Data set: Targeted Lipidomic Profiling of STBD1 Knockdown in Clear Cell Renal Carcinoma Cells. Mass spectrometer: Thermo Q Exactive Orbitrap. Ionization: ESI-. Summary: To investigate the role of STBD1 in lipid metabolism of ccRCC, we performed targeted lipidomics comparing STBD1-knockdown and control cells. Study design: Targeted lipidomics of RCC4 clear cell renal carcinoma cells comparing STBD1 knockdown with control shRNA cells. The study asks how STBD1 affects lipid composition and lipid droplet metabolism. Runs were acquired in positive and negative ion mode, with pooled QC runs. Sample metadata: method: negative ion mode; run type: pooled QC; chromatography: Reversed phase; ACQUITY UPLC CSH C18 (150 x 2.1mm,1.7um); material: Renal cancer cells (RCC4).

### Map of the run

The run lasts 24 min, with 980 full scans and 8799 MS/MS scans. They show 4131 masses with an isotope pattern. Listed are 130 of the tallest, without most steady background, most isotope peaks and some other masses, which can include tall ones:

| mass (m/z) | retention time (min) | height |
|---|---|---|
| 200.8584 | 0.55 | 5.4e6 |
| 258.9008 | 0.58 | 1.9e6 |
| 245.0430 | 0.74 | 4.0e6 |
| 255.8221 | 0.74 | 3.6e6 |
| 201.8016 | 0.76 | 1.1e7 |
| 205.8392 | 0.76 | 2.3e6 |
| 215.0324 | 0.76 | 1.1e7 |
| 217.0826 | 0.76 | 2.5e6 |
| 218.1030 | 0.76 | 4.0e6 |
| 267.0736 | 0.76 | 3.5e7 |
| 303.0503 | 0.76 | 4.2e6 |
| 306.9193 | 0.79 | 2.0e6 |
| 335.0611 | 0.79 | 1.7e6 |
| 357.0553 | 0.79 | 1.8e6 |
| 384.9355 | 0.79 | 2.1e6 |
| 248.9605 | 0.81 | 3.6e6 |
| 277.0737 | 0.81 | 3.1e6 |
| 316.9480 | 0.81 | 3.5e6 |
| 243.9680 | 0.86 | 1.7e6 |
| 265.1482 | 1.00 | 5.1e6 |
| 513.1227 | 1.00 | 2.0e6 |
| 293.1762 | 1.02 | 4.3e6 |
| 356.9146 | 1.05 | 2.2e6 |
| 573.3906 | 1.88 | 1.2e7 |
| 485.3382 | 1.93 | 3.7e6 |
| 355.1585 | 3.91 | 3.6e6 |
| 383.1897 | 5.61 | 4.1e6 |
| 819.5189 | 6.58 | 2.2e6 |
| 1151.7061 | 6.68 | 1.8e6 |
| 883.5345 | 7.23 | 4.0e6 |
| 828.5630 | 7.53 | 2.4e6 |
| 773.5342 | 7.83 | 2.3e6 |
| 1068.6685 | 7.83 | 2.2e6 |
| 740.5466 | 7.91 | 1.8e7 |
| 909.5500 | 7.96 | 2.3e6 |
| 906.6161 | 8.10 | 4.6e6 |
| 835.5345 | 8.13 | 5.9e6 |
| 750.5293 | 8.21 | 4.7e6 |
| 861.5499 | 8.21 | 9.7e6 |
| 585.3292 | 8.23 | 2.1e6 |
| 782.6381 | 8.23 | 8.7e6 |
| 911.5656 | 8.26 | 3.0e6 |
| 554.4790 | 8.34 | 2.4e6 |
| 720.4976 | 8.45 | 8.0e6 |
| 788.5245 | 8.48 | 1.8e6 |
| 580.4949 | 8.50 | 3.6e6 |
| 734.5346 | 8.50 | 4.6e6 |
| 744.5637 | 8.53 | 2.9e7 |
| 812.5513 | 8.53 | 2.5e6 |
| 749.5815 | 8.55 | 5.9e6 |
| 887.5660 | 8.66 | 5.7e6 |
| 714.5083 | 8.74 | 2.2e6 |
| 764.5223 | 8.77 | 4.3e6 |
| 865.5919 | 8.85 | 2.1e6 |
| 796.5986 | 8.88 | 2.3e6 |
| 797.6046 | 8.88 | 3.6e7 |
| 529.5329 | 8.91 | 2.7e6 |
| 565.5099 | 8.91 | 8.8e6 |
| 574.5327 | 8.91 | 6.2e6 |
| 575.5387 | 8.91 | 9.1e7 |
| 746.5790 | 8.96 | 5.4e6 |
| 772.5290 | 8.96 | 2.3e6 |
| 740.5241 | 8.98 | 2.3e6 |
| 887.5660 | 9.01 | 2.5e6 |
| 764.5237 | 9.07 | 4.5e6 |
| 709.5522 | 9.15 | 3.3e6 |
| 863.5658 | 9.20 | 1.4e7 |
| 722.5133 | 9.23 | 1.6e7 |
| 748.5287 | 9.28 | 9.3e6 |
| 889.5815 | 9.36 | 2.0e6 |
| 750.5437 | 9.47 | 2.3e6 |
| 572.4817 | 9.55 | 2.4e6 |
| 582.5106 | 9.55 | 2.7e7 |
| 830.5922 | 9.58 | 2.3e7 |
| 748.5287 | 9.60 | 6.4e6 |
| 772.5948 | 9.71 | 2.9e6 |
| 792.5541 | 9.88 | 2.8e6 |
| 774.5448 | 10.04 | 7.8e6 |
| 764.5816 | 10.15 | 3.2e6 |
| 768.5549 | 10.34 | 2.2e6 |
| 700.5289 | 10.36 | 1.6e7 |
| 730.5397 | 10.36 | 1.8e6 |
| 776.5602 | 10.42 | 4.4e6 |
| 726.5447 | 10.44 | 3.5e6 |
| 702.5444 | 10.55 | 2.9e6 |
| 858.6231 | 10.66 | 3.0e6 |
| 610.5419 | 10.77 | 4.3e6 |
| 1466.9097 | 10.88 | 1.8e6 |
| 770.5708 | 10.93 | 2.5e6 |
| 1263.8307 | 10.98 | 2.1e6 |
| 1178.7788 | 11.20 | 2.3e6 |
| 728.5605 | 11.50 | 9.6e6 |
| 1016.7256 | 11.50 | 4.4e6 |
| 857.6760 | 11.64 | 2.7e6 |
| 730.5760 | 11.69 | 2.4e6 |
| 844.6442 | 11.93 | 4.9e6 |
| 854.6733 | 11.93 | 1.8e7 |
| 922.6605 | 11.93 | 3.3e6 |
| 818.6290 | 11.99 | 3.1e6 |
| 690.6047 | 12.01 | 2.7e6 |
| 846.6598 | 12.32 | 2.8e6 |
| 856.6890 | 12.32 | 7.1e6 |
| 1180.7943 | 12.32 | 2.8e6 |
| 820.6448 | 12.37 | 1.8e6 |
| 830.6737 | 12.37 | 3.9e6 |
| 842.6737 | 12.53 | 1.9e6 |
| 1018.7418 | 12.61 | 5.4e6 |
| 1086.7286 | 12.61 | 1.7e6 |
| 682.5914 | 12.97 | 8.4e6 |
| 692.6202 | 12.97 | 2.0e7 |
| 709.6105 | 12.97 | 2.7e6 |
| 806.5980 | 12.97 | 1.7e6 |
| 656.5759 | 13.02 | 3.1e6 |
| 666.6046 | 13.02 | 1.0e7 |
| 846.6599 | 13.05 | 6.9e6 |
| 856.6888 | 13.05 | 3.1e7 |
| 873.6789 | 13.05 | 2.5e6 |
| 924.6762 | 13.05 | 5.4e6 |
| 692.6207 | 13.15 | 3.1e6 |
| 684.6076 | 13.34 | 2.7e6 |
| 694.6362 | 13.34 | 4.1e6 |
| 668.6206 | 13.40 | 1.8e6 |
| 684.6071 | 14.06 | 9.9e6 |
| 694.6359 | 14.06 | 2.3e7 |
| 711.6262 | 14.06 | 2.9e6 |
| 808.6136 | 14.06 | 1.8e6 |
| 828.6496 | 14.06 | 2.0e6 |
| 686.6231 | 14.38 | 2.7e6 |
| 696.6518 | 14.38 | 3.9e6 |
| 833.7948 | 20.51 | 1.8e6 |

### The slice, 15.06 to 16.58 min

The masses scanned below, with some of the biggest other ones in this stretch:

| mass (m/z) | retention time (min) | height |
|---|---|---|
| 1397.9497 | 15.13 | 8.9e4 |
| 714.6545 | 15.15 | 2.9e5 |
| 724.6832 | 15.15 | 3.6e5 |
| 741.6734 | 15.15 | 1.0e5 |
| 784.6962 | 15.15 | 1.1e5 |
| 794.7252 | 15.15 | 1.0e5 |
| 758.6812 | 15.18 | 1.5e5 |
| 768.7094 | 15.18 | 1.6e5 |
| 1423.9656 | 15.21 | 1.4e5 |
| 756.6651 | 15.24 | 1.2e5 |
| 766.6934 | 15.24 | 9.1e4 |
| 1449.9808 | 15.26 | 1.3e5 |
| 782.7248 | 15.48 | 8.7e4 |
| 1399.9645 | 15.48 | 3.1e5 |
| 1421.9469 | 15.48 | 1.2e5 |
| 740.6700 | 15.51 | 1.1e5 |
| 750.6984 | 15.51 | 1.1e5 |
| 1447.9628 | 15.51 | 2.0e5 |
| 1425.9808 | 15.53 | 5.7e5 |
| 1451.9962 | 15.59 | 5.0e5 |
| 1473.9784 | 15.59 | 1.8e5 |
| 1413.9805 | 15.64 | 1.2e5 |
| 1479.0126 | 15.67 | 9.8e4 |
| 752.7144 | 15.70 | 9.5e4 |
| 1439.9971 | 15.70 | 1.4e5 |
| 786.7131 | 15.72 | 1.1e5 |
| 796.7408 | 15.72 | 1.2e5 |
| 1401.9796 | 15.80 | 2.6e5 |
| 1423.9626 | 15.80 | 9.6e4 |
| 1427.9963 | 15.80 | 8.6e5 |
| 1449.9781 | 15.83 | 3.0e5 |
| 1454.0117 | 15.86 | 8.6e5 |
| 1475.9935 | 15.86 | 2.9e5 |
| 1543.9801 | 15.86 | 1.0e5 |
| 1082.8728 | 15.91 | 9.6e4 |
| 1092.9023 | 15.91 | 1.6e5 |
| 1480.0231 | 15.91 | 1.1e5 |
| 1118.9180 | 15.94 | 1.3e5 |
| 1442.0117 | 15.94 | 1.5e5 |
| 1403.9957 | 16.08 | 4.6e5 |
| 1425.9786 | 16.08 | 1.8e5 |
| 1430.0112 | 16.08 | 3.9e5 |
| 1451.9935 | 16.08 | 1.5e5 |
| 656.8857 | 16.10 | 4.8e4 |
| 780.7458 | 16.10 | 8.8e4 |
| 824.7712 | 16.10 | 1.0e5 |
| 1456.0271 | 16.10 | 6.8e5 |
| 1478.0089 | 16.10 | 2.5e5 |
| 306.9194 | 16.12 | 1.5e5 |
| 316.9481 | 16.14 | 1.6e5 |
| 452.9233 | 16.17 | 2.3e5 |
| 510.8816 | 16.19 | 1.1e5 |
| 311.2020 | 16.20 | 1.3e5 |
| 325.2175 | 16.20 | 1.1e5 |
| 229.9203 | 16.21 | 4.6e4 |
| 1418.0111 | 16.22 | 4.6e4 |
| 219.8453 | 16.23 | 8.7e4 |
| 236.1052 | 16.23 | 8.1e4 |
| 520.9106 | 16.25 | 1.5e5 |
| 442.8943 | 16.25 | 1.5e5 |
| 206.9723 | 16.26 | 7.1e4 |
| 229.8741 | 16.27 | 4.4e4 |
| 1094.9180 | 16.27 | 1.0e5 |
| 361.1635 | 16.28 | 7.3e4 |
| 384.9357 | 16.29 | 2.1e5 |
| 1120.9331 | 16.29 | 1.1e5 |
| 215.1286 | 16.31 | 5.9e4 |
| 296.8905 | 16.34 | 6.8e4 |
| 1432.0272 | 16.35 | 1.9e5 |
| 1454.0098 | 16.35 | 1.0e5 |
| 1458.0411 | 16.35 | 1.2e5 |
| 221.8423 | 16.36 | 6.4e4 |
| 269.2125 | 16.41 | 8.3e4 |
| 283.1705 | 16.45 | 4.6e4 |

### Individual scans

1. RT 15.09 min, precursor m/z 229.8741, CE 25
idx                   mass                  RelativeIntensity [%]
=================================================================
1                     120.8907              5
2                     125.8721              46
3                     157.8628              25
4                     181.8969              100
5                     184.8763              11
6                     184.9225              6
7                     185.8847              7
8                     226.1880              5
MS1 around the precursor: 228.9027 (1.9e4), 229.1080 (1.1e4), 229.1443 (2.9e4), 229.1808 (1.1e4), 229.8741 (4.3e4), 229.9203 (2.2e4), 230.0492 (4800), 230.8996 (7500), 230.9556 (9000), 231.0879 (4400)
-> Likely inorganic or metal-containing ion. Confidence 0.80.

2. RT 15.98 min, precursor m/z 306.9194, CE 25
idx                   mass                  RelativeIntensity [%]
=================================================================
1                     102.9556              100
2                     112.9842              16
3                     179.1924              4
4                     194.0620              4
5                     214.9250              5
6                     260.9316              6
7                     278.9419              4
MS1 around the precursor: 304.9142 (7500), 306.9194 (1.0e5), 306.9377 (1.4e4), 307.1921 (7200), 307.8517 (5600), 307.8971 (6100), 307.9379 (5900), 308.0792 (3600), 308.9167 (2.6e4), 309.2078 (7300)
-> Likely inorganic or metal-containing ion. Confidence 0.80.

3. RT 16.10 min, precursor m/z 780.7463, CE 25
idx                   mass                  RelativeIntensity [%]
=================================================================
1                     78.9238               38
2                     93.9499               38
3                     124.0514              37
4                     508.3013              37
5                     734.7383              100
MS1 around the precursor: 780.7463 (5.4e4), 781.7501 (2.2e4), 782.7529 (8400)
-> Tentative composition C49H98NO5-. Much of the strong signal is not assigned to this ion.

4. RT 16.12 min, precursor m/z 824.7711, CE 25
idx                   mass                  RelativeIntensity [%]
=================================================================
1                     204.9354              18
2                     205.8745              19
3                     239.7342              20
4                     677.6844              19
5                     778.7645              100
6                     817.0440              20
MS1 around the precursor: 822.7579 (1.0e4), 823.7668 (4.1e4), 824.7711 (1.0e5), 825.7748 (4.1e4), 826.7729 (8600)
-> Tentative composition C51H102NO6-. Confidence 0.80. Likely class: Sphingolipids.
Assigned peaks:
  677.6844 C48H87N-•
  778.7645 C50H100NO4-

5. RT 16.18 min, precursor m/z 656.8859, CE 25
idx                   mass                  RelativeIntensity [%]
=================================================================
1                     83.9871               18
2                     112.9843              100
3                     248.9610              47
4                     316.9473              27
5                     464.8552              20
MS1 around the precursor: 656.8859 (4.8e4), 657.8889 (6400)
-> Likely inorganic or metal-containing ion. Confidence 0.65.

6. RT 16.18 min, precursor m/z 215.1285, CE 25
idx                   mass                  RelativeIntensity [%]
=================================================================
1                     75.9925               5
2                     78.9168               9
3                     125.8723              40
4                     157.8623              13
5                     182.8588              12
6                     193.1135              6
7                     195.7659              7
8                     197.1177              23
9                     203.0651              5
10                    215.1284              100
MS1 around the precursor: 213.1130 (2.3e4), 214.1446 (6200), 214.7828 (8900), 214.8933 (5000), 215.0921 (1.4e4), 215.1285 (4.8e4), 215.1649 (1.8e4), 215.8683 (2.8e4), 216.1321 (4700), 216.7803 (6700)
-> Tentative composition C11H19O4-. This scan alone may not settle the call.

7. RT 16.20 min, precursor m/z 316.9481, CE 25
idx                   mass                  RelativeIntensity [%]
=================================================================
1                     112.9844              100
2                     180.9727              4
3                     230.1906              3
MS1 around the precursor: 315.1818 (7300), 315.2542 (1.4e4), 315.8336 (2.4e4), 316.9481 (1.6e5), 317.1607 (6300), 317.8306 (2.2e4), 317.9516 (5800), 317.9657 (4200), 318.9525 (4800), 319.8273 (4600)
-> Likely inorganic or metal-containing ion. Confidence 0.65.

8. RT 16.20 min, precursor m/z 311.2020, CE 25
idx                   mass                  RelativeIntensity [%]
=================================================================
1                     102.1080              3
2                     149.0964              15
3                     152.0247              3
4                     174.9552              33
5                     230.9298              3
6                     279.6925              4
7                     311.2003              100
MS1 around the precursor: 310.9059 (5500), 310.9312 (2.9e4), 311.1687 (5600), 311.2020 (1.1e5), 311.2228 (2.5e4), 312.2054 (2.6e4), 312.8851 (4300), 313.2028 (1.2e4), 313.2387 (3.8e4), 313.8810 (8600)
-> Tentative composition C21H27O2-.

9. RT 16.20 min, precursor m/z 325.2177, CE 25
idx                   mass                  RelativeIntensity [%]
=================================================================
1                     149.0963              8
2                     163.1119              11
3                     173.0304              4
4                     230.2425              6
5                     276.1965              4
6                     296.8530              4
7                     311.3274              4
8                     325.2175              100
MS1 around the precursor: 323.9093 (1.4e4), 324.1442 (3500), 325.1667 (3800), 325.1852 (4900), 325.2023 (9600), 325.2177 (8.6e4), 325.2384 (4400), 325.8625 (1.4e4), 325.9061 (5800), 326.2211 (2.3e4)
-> Tentative composition C22H29O2-. This scan alone may not settle the call.

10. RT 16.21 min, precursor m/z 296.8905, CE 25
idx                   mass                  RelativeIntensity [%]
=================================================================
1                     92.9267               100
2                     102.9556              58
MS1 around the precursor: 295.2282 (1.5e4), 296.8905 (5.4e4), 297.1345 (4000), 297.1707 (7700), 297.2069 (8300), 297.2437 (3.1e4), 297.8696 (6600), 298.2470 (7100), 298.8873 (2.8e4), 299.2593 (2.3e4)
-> Reads as salt cluster ion (C3H3O6Cl2Na4-). This scan alone may not settle the call. Confidence 0.92.

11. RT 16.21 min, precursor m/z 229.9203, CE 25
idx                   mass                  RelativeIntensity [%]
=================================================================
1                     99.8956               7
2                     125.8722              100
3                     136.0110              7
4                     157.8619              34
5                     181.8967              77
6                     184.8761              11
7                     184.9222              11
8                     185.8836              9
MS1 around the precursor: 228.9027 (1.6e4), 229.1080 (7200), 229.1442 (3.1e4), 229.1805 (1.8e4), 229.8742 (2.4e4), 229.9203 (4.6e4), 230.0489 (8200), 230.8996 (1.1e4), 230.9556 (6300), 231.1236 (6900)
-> Likely inorganic or metal-containing ion. Confidence 0.80.

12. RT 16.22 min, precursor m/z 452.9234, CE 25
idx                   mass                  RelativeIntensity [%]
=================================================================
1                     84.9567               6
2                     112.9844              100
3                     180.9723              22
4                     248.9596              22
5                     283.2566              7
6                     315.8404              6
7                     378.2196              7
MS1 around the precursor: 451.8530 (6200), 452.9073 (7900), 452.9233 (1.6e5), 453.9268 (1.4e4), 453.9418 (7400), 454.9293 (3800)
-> Likely inorganic or metal-containing ion. Confidence 0.80.

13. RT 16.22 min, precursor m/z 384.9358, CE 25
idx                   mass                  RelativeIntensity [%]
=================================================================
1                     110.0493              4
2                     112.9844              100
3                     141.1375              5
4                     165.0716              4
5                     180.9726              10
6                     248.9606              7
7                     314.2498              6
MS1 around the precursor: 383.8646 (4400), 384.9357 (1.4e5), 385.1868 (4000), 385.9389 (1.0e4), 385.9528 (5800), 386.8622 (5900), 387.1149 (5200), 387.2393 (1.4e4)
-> Reads as salt cluster ion (C6O6F9Na2-). Confidence 0.96.

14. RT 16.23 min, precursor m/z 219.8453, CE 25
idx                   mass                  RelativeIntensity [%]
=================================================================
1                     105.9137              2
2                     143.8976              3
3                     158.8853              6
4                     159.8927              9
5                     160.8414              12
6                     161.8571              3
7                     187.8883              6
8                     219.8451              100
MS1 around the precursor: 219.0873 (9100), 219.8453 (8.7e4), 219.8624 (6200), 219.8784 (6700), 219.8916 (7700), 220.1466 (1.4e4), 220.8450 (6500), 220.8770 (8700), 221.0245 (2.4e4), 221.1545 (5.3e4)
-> Likely inorganic or metal-containing ion. Confidence 0.80.

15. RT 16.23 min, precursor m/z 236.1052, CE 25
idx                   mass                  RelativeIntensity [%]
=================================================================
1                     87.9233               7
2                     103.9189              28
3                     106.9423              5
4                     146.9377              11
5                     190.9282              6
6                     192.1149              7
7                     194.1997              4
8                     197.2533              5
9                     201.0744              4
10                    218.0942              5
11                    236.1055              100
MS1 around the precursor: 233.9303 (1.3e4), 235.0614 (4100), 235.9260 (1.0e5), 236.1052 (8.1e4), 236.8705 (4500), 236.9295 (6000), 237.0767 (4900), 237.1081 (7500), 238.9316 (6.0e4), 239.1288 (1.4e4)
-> Likely inorganic or metal-containing ion. Confidence 0.80. The spectrum may be mixed.

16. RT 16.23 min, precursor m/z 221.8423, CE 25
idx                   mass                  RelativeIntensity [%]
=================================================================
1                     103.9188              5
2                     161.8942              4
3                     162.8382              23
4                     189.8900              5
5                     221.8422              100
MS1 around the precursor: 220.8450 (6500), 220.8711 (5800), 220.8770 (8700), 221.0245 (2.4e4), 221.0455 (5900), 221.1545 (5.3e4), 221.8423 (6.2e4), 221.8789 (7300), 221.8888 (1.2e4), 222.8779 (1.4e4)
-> Likely inorganic or metal-containing ion. Confidence 0.80.

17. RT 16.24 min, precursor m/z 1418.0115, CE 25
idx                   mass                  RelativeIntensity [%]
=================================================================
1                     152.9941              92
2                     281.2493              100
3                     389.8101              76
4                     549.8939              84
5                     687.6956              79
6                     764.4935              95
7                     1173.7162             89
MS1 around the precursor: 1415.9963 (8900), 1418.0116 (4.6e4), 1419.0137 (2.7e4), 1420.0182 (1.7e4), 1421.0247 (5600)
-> A weak lead: CL 69:2, C78H148O17P2, [M-H]-. Much of the strong signal is not assigned to this ion.

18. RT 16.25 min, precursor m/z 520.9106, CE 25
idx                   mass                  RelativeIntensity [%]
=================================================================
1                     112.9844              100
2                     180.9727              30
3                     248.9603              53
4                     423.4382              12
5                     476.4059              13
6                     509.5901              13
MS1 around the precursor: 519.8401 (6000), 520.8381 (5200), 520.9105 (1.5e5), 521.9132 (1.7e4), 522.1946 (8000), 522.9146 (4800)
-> Likely inorganic or metal-containing ion. Confidence 0.80.

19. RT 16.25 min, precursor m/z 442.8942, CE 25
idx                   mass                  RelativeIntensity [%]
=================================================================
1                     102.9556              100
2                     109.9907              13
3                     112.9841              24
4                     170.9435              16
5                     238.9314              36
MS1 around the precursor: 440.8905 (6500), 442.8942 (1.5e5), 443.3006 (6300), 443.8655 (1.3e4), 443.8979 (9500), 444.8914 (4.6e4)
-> Likely inorganic or metal-containing ion. Confidence 0.80.

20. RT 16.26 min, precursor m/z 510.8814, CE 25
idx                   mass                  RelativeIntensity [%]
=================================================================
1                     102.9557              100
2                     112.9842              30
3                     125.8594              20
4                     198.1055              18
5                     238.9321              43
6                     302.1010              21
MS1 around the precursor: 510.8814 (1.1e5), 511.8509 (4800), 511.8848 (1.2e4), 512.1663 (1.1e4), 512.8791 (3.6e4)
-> Likely inorganic or metal-containing ion. Confidence 0.80.

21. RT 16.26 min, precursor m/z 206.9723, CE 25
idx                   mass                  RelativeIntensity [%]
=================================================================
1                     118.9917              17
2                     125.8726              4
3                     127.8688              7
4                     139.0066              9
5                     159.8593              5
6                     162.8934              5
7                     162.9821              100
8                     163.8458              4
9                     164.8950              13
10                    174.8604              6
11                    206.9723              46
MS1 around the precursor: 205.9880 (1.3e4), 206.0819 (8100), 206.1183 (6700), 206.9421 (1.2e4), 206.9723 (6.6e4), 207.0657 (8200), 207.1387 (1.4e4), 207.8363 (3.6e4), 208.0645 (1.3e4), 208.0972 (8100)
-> Likely inorganic or metal-containing ion. Confidence 0.80.

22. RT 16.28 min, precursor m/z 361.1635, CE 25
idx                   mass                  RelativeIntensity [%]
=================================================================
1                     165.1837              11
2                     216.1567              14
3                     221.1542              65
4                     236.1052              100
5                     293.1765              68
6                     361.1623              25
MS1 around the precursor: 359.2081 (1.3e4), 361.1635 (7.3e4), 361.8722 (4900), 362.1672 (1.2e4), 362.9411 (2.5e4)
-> Ion C18H26NaO6-, likely [M-H+HCOONa]- of C17H26O4; structure open. Another ion of the same compound would help confirm this. Confidence 0.87.
Assigned peaks:
  221.1542 C14H21O2-
  236.1052 C13H16O4-•
  293.1765 C17H25O4-
  361.1623 precursor

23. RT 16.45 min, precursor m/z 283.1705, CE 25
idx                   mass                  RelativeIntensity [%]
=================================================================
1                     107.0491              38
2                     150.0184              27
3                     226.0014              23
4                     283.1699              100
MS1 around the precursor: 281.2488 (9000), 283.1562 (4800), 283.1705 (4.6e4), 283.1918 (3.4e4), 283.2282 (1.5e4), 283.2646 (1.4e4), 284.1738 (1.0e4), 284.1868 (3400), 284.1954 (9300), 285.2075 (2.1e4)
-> The ion is C19H23O2-. This scan alone may not settle the call. The spectrum may be mixed.

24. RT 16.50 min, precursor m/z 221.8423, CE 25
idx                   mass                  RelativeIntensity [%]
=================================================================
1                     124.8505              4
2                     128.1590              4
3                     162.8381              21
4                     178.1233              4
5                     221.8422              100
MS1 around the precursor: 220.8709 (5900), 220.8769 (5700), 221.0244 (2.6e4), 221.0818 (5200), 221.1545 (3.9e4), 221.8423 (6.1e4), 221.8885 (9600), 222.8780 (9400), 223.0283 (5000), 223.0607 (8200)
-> Likely inorganic or metal-containing ion. Confidence 0.65.

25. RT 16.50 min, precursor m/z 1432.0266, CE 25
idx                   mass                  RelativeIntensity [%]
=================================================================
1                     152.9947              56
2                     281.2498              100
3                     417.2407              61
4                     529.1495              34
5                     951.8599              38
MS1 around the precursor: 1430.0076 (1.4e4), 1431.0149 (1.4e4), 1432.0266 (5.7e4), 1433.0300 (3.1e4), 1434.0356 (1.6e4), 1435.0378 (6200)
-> Tentative composition C79H149O17P2-.

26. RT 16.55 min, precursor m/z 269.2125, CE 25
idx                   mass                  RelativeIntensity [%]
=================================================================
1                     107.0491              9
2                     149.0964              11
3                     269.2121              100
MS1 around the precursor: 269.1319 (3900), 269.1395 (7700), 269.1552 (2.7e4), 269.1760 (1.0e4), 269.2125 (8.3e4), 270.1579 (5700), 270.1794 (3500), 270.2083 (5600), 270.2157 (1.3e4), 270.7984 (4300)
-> The ion is C16H29O3-. This scan alone may not settle the call.

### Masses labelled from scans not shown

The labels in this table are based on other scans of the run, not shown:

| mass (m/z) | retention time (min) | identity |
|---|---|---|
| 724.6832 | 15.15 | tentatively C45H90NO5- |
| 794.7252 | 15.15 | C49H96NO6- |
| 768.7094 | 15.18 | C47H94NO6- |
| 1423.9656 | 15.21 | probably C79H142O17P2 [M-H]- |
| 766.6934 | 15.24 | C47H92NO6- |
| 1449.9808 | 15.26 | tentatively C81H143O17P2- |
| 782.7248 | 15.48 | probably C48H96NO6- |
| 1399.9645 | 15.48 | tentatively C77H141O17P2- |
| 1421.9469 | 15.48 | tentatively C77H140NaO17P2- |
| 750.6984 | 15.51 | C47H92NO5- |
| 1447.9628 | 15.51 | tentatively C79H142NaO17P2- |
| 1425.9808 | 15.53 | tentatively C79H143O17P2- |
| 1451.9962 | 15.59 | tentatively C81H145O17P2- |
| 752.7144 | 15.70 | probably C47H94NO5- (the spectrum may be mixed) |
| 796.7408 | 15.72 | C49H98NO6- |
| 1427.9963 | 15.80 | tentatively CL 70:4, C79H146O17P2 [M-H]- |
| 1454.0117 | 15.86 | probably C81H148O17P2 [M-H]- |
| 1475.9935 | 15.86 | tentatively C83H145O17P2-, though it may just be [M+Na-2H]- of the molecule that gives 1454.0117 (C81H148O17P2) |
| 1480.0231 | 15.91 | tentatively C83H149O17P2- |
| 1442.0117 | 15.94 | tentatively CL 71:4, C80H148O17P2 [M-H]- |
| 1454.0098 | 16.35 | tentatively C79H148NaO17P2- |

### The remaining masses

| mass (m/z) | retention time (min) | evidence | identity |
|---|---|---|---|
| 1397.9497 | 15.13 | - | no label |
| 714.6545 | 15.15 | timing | probably [M+Cl]- of the molecule that gives 724.6832 (tentatively C44H89NO3) |
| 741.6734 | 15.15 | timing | probably [M+NO3]- of the molecule that gives 724.6832 (tentatively C44H89NO3) |
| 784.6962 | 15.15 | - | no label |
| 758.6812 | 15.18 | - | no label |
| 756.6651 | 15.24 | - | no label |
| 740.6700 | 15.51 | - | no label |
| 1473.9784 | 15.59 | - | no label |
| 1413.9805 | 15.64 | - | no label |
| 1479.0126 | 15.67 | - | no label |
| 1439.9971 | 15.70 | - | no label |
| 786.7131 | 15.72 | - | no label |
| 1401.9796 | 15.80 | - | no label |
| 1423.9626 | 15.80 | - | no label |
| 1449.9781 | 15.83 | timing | probably [M+Na-2H]- of the molecule that gives 1427.9963 (tentatively CL 70:4) |
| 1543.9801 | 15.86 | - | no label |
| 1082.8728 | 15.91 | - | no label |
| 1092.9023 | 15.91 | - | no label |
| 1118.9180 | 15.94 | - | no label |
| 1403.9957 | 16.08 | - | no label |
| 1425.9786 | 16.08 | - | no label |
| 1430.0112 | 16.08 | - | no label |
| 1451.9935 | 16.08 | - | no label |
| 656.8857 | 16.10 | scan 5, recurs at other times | probably an inorganic or metal-containing ion (perhaps background, or a peak's tail) |
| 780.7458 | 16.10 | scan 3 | tentatively C49H98NO5- (the spectrum may be mixed) |
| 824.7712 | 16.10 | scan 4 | tentatively C51H102NO6- |
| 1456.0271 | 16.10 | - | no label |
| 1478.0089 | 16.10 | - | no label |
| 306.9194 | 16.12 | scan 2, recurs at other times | probably an inorganic or metal-containing ion (perhaps background, or a peak's tail) |
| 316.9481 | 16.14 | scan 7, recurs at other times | probably an inorganic or metal-containing ion (perhaps background, or a peak's tail) |
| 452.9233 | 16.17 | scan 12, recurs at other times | probably an inorganic or metal-containing ion (perhaps background, or a peak's tail) |
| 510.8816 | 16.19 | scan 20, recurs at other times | probably an inorganic or metal-containing ion (perhaps background, or a peak's tail) |
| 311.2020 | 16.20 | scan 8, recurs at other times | tentatively C21H27O2- (perhaps background, or a peak's tail) |
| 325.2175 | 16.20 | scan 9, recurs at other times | tentatively C22H29O2- (perhaps background, or a peak's tail) |
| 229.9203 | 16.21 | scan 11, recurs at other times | probably an inorganic or metal-containing ion (perhaps background, or a peak's tail) |
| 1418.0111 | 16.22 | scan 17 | tentatively CL 69:2, C78H148O17P2 [M-H]- (the spectrum may be mixed) |
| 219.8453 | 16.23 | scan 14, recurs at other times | probably an inorganic or metal-containing ion (perhaps background, or a peak's tail) |
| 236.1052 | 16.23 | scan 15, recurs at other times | probably an inorganic or metal-containing ion (perhaps background, or a peak's tail) |
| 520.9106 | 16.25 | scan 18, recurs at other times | probably an inorganic or metal-containing ion (perhaps background, or a peak's tail) |
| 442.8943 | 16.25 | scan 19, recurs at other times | probably an inorganic or metal-containing ion (perhaps background, or a peak's tail) |
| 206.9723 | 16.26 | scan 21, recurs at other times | probably an inorganic or metal-containing ion (perhaps background, or a peak's tail) |
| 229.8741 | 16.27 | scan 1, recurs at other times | probably an inorganic or metal-containing ion (perhaps background, or a peak's tail) |
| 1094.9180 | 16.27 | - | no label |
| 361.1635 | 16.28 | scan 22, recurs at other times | probably C17H26O4 [M-H+HCOONa]- (perhaps background, or a peak's tail) |
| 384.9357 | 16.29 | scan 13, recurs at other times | probably a salt cluster ion (perhaps background, or a peak's tail) |
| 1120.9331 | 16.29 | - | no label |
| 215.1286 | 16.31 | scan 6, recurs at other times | tentatively C11H19O4- (perhaps background, or a peak's tail) |
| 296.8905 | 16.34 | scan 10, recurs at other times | probably a salt cluster ion (perhaps background, or a peak's tail) |
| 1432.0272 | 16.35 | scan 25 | tentatively C79H149O17P2- |
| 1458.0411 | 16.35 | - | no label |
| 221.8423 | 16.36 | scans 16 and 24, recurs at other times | probably an inorganic or metal-containing ion (perhaps background, or a peak's tail) |
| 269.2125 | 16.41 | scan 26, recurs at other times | probably C16H29O3- (perhaps background, or a peak's tail) |
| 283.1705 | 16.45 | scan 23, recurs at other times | probably C19H23O2- (the spectrum may be mixed) (perhaps background, or a peak's tail) |

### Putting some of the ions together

- At 15.15 min, 3 masses probably come from one molecule, C44H89NO3: 724.6832 [M+HCOO]-, 714.6545 [M+Cl]- and 741.6734 [M+NO3]-.
- At 15.80 min, 2 masses probably come from one molecule, tentatively CL 70:4 (C79H146O17P2): 1427.9963 [M-H]- and 1449.9781 [M+Na-2H]-.